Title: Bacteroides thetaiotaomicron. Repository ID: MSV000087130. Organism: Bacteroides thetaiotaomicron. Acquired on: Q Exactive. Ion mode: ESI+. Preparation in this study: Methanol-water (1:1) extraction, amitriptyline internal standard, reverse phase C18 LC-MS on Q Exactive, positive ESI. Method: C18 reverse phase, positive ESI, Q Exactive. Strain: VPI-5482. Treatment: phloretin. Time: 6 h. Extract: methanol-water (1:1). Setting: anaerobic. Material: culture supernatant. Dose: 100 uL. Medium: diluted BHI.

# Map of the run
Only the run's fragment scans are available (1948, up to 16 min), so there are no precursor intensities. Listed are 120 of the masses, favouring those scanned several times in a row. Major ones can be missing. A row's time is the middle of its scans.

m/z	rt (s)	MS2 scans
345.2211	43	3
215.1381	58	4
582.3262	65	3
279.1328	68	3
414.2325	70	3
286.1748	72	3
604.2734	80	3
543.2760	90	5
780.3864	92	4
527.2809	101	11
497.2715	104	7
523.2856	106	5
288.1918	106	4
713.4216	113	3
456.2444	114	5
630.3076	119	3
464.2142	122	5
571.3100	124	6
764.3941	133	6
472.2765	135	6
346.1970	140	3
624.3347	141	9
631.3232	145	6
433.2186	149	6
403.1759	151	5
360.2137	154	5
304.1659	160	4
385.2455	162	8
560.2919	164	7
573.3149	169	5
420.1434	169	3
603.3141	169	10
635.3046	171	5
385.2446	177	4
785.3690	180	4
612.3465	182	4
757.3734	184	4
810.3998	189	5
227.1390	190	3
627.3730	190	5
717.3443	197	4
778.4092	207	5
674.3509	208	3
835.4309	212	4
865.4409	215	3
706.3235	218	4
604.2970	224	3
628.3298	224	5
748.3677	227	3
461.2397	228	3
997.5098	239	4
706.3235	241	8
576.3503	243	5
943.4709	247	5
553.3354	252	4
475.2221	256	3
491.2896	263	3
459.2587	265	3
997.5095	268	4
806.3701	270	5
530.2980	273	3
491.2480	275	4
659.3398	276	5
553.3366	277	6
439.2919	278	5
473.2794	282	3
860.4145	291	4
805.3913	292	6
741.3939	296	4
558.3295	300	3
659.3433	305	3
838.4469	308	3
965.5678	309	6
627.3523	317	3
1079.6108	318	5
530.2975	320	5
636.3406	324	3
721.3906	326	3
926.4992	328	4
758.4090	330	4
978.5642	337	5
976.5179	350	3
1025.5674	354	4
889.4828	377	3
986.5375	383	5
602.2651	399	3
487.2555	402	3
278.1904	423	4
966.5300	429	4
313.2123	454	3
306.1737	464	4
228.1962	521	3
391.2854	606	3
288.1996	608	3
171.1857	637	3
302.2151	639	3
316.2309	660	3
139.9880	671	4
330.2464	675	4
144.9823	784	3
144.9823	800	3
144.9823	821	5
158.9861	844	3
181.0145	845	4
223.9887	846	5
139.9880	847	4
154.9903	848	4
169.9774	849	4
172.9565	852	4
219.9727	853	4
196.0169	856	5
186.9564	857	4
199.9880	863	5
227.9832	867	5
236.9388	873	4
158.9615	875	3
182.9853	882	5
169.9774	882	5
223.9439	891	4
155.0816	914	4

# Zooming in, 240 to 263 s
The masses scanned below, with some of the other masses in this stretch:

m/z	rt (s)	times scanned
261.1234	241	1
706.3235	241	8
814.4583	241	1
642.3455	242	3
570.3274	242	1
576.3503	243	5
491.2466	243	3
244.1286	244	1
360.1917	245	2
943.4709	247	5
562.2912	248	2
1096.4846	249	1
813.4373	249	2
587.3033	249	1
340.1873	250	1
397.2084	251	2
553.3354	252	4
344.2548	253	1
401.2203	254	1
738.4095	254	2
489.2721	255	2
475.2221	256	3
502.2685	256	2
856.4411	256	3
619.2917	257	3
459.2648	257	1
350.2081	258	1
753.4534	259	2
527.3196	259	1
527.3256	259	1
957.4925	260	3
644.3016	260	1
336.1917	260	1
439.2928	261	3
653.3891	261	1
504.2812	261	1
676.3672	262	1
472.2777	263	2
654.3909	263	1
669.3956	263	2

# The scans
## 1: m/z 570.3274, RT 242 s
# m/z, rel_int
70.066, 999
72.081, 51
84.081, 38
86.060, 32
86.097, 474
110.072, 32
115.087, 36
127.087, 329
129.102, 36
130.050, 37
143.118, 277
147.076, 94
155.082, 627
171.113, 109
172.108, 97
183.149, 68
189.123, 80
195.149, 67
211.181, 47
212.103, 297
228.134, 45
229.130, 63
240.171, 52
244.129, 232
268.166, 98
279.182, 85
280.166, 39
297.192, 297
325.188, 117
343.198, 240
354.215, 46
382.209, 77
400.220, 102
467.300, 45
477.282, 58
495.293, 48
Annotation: Tentative composition C25H44N7O8+. Estimated probability 0.53.
Peak formulas, by exact mass:
70.066 C4H8N+
72.081 C4H10N+
86.097 C5H12N+
127.087 C6H11N2O+
143.118 C7H15N2O+
147.076 C5H11N2O3+
155.082 C7H11N2O2+
171.113 C8H15N2O2+
172.108 C7H14N3O2+
183.149 C10H19N2O+
189.123 C8H17N2O3+
195.149 C11H19N2O+
211.181 C12H23N2O+
212.103 C9H14N3O3+
228.134 C10H18N3O3+
229.130 C9H17N4O3+
240.171 C12H22N3O2+
268.166 C13H22N3O3+
279.182 C14H23N4O2+
343.198 C15H27N4O5+
382.209 C17H28N5O5+
400.220 C17H30N5O6+
477.282 C23H37N6O5+ loss of C2H7NO3
495.293 C23H39N6O6+ loss of C2H5NO2

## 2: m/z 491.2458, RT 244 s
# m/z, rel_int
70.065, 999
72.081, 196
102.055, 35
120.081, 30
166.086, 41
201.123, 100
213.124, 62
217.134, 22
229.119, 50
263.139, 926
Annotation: Fragments with one fitting formula: 72.081 C4H10N+, 70.065 C4H8N+. Possible markers: 70.065 (proline immonium). Tentative formulas, best first: C18H39N2O13+ 0.09.

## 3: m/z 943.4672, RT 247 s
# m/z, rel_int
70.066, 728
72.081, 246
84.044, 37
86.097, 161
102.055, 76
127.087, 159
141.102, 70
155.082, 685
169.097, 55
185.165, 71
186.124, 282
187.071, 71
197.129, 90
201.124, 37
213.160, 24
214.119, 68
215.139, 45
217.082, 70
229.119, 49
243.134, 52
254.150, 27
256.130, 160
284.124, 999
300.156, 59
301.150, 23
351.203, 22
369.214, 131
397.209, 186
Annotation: Tentative composition C40H67N10O16+. Estimated probability 0.74.
Peak formulas, by exact mass:
70.066 C4H8N+
72.081 C4H10N+
86.097 C5H12N+
102.055 C4H8NO2+
127.087 C6H11N2O+
141.102 C7H13N2O+
155.082 C7H11N2O2+
169.097 C8H13N2O2+
185.165 C10H21N2O+
186.124 C8H16N3O2+
187.071 C7H11N2O4+
197.129 C10H17N2O2+
214.119 C9H16N3O3+
215.139 C10H19N2O3+
217.082 C8H13N2O5+

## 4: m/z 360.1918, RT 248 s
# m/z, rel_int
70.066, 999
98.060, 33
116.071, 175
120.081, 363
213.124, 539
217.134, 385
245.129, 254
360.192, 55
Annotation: [M+H]+ of C19H25N3O4; probably Phe-Pro-Pro, NC(Cc1ccccc1)C(=O)N1CCCC1C(=O)N1CCCC1C(=O)O or a near isomer. Estimated probability 0.74. Likely class: Polypeptides.
Peak formulas, by exact mass:
70.066 C4H8N+
116.071 C5H10NO2+
120.081 C8H10N+
213.124 C10H17N2O3+
217.134 C13H17N2O+
245.129 C14H17N2O2+
360.192 C19H26N3O4+ (precursor)

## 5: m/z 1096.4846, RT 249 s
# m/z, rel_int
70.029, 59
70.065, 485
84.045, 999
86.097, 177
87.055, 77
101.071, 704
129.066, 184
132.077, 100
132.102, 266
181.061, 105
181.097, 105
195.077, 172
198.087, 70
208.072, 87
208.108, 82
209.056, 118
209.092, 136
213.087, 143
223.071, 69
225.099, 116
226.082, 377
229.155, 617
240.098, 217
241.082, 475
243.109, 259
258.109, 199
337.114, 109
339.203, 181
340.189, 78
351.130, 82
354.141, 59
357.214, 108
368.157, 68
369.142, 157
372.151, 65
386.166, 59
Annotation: Fragments with one fitting formula: 129.066 C5H9N2O2+, 101.071 C4H9N2O+, 87.055 C3H7N2O+, 86.097 C5H12N+, 84.045 C4H6NO+, 70.065 C4H8N+, 70.029 C3H4NO+. Possible markers: 86.097 (leucine or isoleucine immonium), 84.045 (glutamate or glutamine fragment), 70.065 (proline immonium).

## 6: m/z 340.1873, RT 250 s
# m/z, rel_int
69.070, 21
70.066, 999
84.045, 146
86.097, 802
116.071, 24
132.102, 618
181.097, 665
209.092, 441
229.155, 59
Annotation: [M+H]+ of C16H25N3O5; a weak lead is CCC(C)C(NC(=O)C1CCC(=O)N1)C(=O)N1CCCC1C(=O)O or something close to it. Estimated probability 0.51.
Peak formulas, by exact mass:
70.066 C4H8N+
84.045 C4H6NO+
86.097 C5H12N+
132.102 C6H14NO2+
181.097 C9H13N2O2+
209.092 C10H13N2O3+
229.155 C11H21N2O3+
Candidates for C16H25N3O5 [M+H]+, with the chance of each:
CCC(C)C(NC(=O)C1CCC(=O)N1)C(=O)N1CCCC1C(=O)O 0.06
CC(C)CC(NC(=O)C1CCCN1C(=O)C1CCC(=O)N1)C(=O)O (in silico) 0.03
CCC(C)C(NC(=O)C1CCCN1C(=O)C1CCC(=O)N1)C(=O)O (in silico) 0.03
none of these 0.88

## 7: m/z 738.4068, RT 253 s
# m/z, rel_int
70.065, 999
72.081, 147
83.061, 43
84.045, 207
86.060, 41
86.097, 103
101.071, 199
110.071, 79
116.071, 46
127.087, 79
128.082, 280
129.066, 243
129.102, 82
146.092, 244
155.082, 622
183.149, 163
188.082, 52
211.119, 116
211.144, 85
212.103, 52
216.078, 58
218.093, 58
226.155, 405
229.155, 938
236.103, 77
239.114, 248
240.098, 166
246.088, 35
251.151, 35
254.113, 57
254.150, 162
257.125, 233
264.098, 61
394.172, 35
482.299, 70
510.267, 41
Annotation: Fragments with one fitting formula: 146.092 C5H12N3O2+, 129.066 C5H9N2O2+, 128.082 C5H10N3O+, 101.071 C4H9N2O+, 86.097 C5H12N+, 84.045 C4H6NO+, 72.081 C4H10N+, 70.065 C4H8N+. Possible markers: 84.045 (glutamate or glutamine fragment), 70.065 (proline immonium).

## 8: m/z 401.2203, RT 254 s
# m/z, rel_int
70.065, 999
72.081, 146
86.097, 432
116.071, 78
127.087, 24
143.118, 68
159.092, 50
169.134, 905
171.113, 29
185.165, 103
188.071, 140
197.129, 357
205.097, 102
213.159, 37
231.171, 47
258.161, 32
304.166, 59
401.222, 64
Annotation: [M+H]+ of C21H28N4O4; a weak lead is CC(C)C(NC(=O)C1CCCN1)C(=O)NC(Cc1c[nH]c2ccccc12)C(=O)O or something close to it. Estimated probability 0.63.
Peak formulas, by exact mass:
70.065 C4H8N+
72.081 C4H10N+
86.097 C5H12N+
116.071 C5H10NO2+
143.118 C7H15N2O+
159.092 C10H11N2+
169.134 C9H17N2O+
185.165 C10H21N2O+
188.071 C11H10NO2+
197.129 C10H17N2O2+
205.097 C11H13N2O2+
231.171 C11H23N2O3+
304.166 C16H22N3O3+ loss of C5H7NO
401.222 C21H29N4O4+ (precursor)

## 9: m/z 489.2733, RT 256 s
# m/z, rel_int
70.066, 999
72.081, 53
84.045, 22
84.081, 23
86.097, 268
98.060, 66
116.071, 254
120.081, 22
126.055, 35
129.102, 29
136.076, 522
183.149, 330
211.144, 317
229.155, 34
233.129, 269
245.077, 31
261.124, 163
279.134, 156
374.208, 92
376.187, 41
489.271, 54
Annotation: [M+H]+ of C25H36N4O6; a weak lead is CC(C)CC(N)C(=O)N1CCCC1C(=O)NC(Cc1ccc(O)cc1)C(=O)N1CCCC1C(=O)O or something close to it. Estimated probability 0.67. Likely class: Polypeptides.
Peak formulas, by exact mass:
70.066 C4H8N+
72.081 C4H10N+
86.097 C5H12N+
98.060 C5H8NO+
116.071 C5H10NO2+
136.076 C8H10NO+
183.149 C10H19N2O+
211.144 C11H19N2O2+
233.129 C13H17N2O2+
261.124 C14H17N2O3+
279.134 C14H19N2O4+
374.208 C20H28N3O4+
376.187 C19H26N3O5+
489.271 C25H37N4O6+ (precursor)

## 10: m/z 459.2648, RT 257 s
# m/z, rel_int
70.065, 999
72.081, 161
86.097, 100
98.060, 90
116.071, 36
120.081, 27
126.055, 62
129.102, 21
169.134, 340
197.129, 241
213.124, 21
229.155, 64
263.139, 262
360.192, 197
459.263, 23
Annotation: Fragments with one fitting formula: 86.097 C5H12N+, 72.081 C4H10N+, 70.065 C4H8N+. Possible markers: 70.065 (proline immonium). Tentative formulas, best first: C29H35N2O3+ 0.41.

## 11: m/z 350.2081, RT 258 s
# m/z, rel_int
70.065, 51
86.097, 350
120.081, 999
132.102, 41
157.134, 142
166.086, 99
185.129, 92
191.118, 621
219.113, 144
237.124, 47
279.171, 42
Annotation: Likely formula C18H27N3O4 ([M+H]+, ion C18H28N3O4+). Estimated probability 1.00.
Peak formulas, by exact mass:
70.065 C4H8N+
86.097 C5H12N+
120.081 C8H10N+
132.102 C6H14NO2+
157.134 C8H17N2O+
166.086 C9H12NO2+
185.129 C9H17N2O2+
191.118 C11H15N2O+
219.113 C12H15N2O2+
237.124 C12H17N2O3+
279.171 C15H23N2O3+ loss of C3H5NO
Candidates for C18H27N3O4 [M+H]+, with the chance of each:
Ala-Phe-Leu, CC(C)CC(NC(=O)C(Cc1ccccc1)NC(=O)C(C)N)C(=O)O 0.16
Ala-Phe-Ile, CCC(C)C(NC(=O)C(Cc1ccccc1)NC(=O)C(C)N)C(=O)O 0.12
none of these 0.72

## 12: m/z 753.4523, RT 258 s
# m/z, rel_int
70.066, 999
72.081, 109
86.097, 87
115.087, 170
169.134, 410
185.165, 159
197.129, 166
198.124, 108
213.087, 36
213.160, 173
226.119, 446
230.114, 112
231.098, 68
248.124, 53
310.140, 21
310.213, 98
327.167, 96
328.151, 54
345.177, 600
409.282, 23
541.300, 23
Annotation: Fragments with one fitting formula: 115.087 C5H11N2O+, 86.097 C5H12N+, 72.081 C4H10N+, 70.066 C4H8N+. Possible markers: 70.066 (proline immonium).

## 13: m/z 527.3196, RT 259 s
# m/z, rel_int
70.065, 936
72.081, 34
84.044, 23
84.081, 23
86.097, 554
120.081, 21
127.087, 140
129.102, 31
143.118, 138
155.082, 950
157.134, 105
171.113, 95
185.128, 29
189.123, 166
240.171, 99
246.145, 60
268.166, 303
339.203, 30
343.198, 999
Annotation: Likely formula C24H42N6O7 ([M+H]+, ion C24H43N6O7+). Estimated probability 0.84. Likely class: Polypeptides.
Peak formulas, by exact mass:
70.065 C4H8N+
86.097 C5H12N+
127.087 C6H11N2O+
143.118 C7H15N2O+
155.082 C7H11N2O2+
157.134 C8H17N2O+
171.113 C8H15N2O2+
189.123 C8H17N2O3+
240.171 C12H22N3O2+
246.145 C10H20N3O4+
268.166 C13H22N3O3+
343.198 C15H27N4O5+

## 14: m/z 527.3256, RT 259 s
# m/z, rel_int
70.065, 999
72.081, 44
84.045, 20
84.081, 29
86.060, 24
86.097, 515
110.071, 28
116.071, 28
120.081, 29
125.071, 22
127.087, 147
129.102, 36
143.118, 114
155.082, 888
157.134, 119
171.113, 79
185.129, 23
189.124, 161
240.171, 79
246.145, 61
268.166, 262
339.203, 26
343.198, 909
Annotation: Fragments with one fitting formula: 143.118 C7H15N2O+, 86.097 C5H12N+, 70.065 C4H8N+. Possible markers: 86.097 (leucine or isoleucine immonium), 70.065 (proline immonium).

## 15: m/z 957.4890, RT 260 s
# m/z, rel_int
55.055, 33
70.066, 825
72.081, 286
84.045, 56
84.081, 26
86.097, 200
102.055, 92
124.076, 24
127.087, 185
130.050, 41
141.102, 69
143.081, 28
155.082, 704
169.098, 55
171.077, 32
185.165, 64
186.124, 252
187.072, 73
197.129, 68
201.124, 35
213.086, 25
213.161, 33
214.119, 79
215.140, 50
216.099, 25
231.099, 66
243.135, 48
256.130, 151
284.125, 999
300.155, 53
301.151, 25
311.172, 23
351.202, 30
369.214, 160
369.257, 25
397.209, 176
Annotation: Tentative composition C41H69N10O16+. Estimated probability 0.69.
Peak formulas, by exact mass:
70.066 C4H8N+
72.081 C4H10N+
84.045 C4H6NO+
86.097 C5H12N+
102.055 C4H8NO2+
127.087 C6H11N2O+
130.050 C5H8NO3+
141.102 C7H13N2O+
155.082 C7H11N2O2+
169.098 C8H13N2O2+
185.165 C10H21N2O+
186.124 C8H16N3O2+
187.072 C7H11N2O4+
197.129 C10H17N2O2+
214.119 C9H16N3O3+
215.140 C10H19N2O3+

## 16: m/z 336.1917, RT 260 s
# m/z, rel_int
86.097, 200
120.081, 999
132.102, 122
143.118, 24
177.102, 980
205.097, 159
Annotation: Likely formula C17H25N3O4 ([M+H]+, ion C17H26N3O4+). Estimated probability 1.00.
Peak formulas, by exact mass:
86.097 C5H12N+
120.081 C8H10N+
132.102 C6H14NO2+
177.102 C10H13N2O+
205.097 C11H13N2O2+
Candidates for C17H25N3O4 [M+H]+, with the chance of each:
Gly-Phe-Leu, CC(C)CC(NC(=O)C(Cc1ccccc1)NC(=O)CN)C(=O)O 0.20
Gly-Phe-Ile, CCC(C)C(NC(=O)C(Cc1ccccc1)NC(=O)CN)C(=O)O 0.06
Phe-Gly-Leu, CC(C)CC(NC(=O)CNC(=O)C(N)Cc1ccccc1)C(=O)O 0.03
none of these 0.71

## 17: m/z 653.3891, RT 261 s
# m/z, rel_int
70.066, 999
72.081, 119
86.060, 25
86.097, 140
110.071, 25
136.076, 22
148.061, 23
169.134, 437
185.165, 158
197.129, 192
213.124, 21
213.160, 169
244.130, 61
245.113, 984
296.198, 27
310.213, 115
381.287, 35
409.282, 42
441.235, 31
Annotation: [M+H]+ of C31H52N6O9; a weak lead is CC(C)CC(NC(=O)C(N)C(C)C)C(=O)N1CCCC1C(=O)NC(C(=O)N1CCCC1C(=O)NC(CCC(=O)O)C(=O)O)C(C)C or something close to it. Estimated probability 0.54.
Peak formulas, by exact mass:
70.066 C4H8N+
72.081 C4H10N+
86.097 C5H12N+
169.134 C9H17N2O+
185.165 C10H21N2O+
197.129 C10H17N2O2+
213.160 C11H21N2O2+
244.130 C10H18N3O4+
245.113 C10H17N2O5+
310.213 C16H28N3O3+

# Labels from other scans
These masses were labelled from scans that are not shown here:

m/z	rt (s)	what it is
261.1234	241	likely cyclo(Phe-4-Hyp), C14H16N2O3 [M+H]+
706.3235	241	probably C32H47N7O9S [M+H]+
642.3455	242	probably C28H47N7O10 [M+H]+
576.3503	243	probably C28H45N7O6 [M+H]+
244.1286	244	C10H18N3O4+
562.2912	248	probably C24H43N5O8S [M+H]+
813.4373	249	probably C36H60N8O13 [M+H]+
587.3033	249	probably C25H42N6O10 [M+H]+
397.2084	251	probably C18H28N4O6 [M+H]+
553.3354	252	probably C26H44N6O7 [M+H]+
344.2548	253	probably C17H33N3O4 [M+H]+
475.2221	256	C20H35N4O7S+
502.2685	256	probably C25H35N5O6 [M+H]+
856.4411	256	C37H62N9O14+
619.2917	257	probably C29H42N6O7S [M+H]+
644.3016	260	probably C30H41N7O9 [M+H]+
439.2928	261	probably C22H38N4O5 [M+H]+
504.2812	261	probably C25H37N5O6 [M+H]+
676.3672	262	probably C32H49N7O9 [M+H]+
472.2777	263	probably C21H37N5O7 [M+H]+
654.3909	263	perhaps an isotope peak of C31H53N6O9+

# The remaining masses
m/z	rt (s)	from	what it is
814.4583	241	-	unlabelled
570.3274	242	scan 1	tentatively C25H44N7O8+
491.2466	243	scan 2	unlabelled
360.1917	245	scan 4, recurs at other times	likely Phe-Pro-Pro or an isomer, C19H25N3O4 [M+H]+ (perhaps background, or a peak's tail)
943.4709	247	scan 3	tentatively C40H67N10O16+
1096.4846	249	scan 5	unlabelled
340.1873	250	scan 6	tentatively CCC(C)C(NC(=O)C1CCC(=O)N1)C(=O)N1CCCC1C(=O)O or an isomer, C16H25N3O5 [M+H]+
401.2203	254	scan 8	tentatively CC(C)C(NC(=O)C1CCCN1)C(=O)NC(Cc1c[nH]c2ccccc12)C(=O)O or an isomer, C21H28N4O4 [M+H]+
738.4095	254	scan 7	unlabelled
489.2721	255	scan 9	tentatively CC(C)CC(N)C(=O)N1CCCC1C(=O)NC(Cc1ccc(O)cc1)C(=O)N1CCCC1C(=O)O or an isomer, C25H36N4O6 [M+H]+
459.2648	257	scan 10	unlabelled
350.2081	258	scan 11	probably C18H27N3O4 [M+H]+
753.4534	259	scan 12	unlabelled
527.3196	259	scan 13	probably C24H42N6O7 [M+H]+
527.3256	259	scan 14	unlabelled
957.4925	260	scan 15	tentatively C41H69N10O16+
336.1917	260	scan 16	probably C17H25N3O4 [M+H]+
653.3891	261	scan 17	tentatively CC(C)CC(NC(=O)C(N)C(C)C)C(=O)N1CCCC1C(=O)NC(C(=O)N1CCCC1C(=O)NC(CCC(=O)O)C(=O)O)C(C)C or an isomer, C31H52N6O9 [M+H]+
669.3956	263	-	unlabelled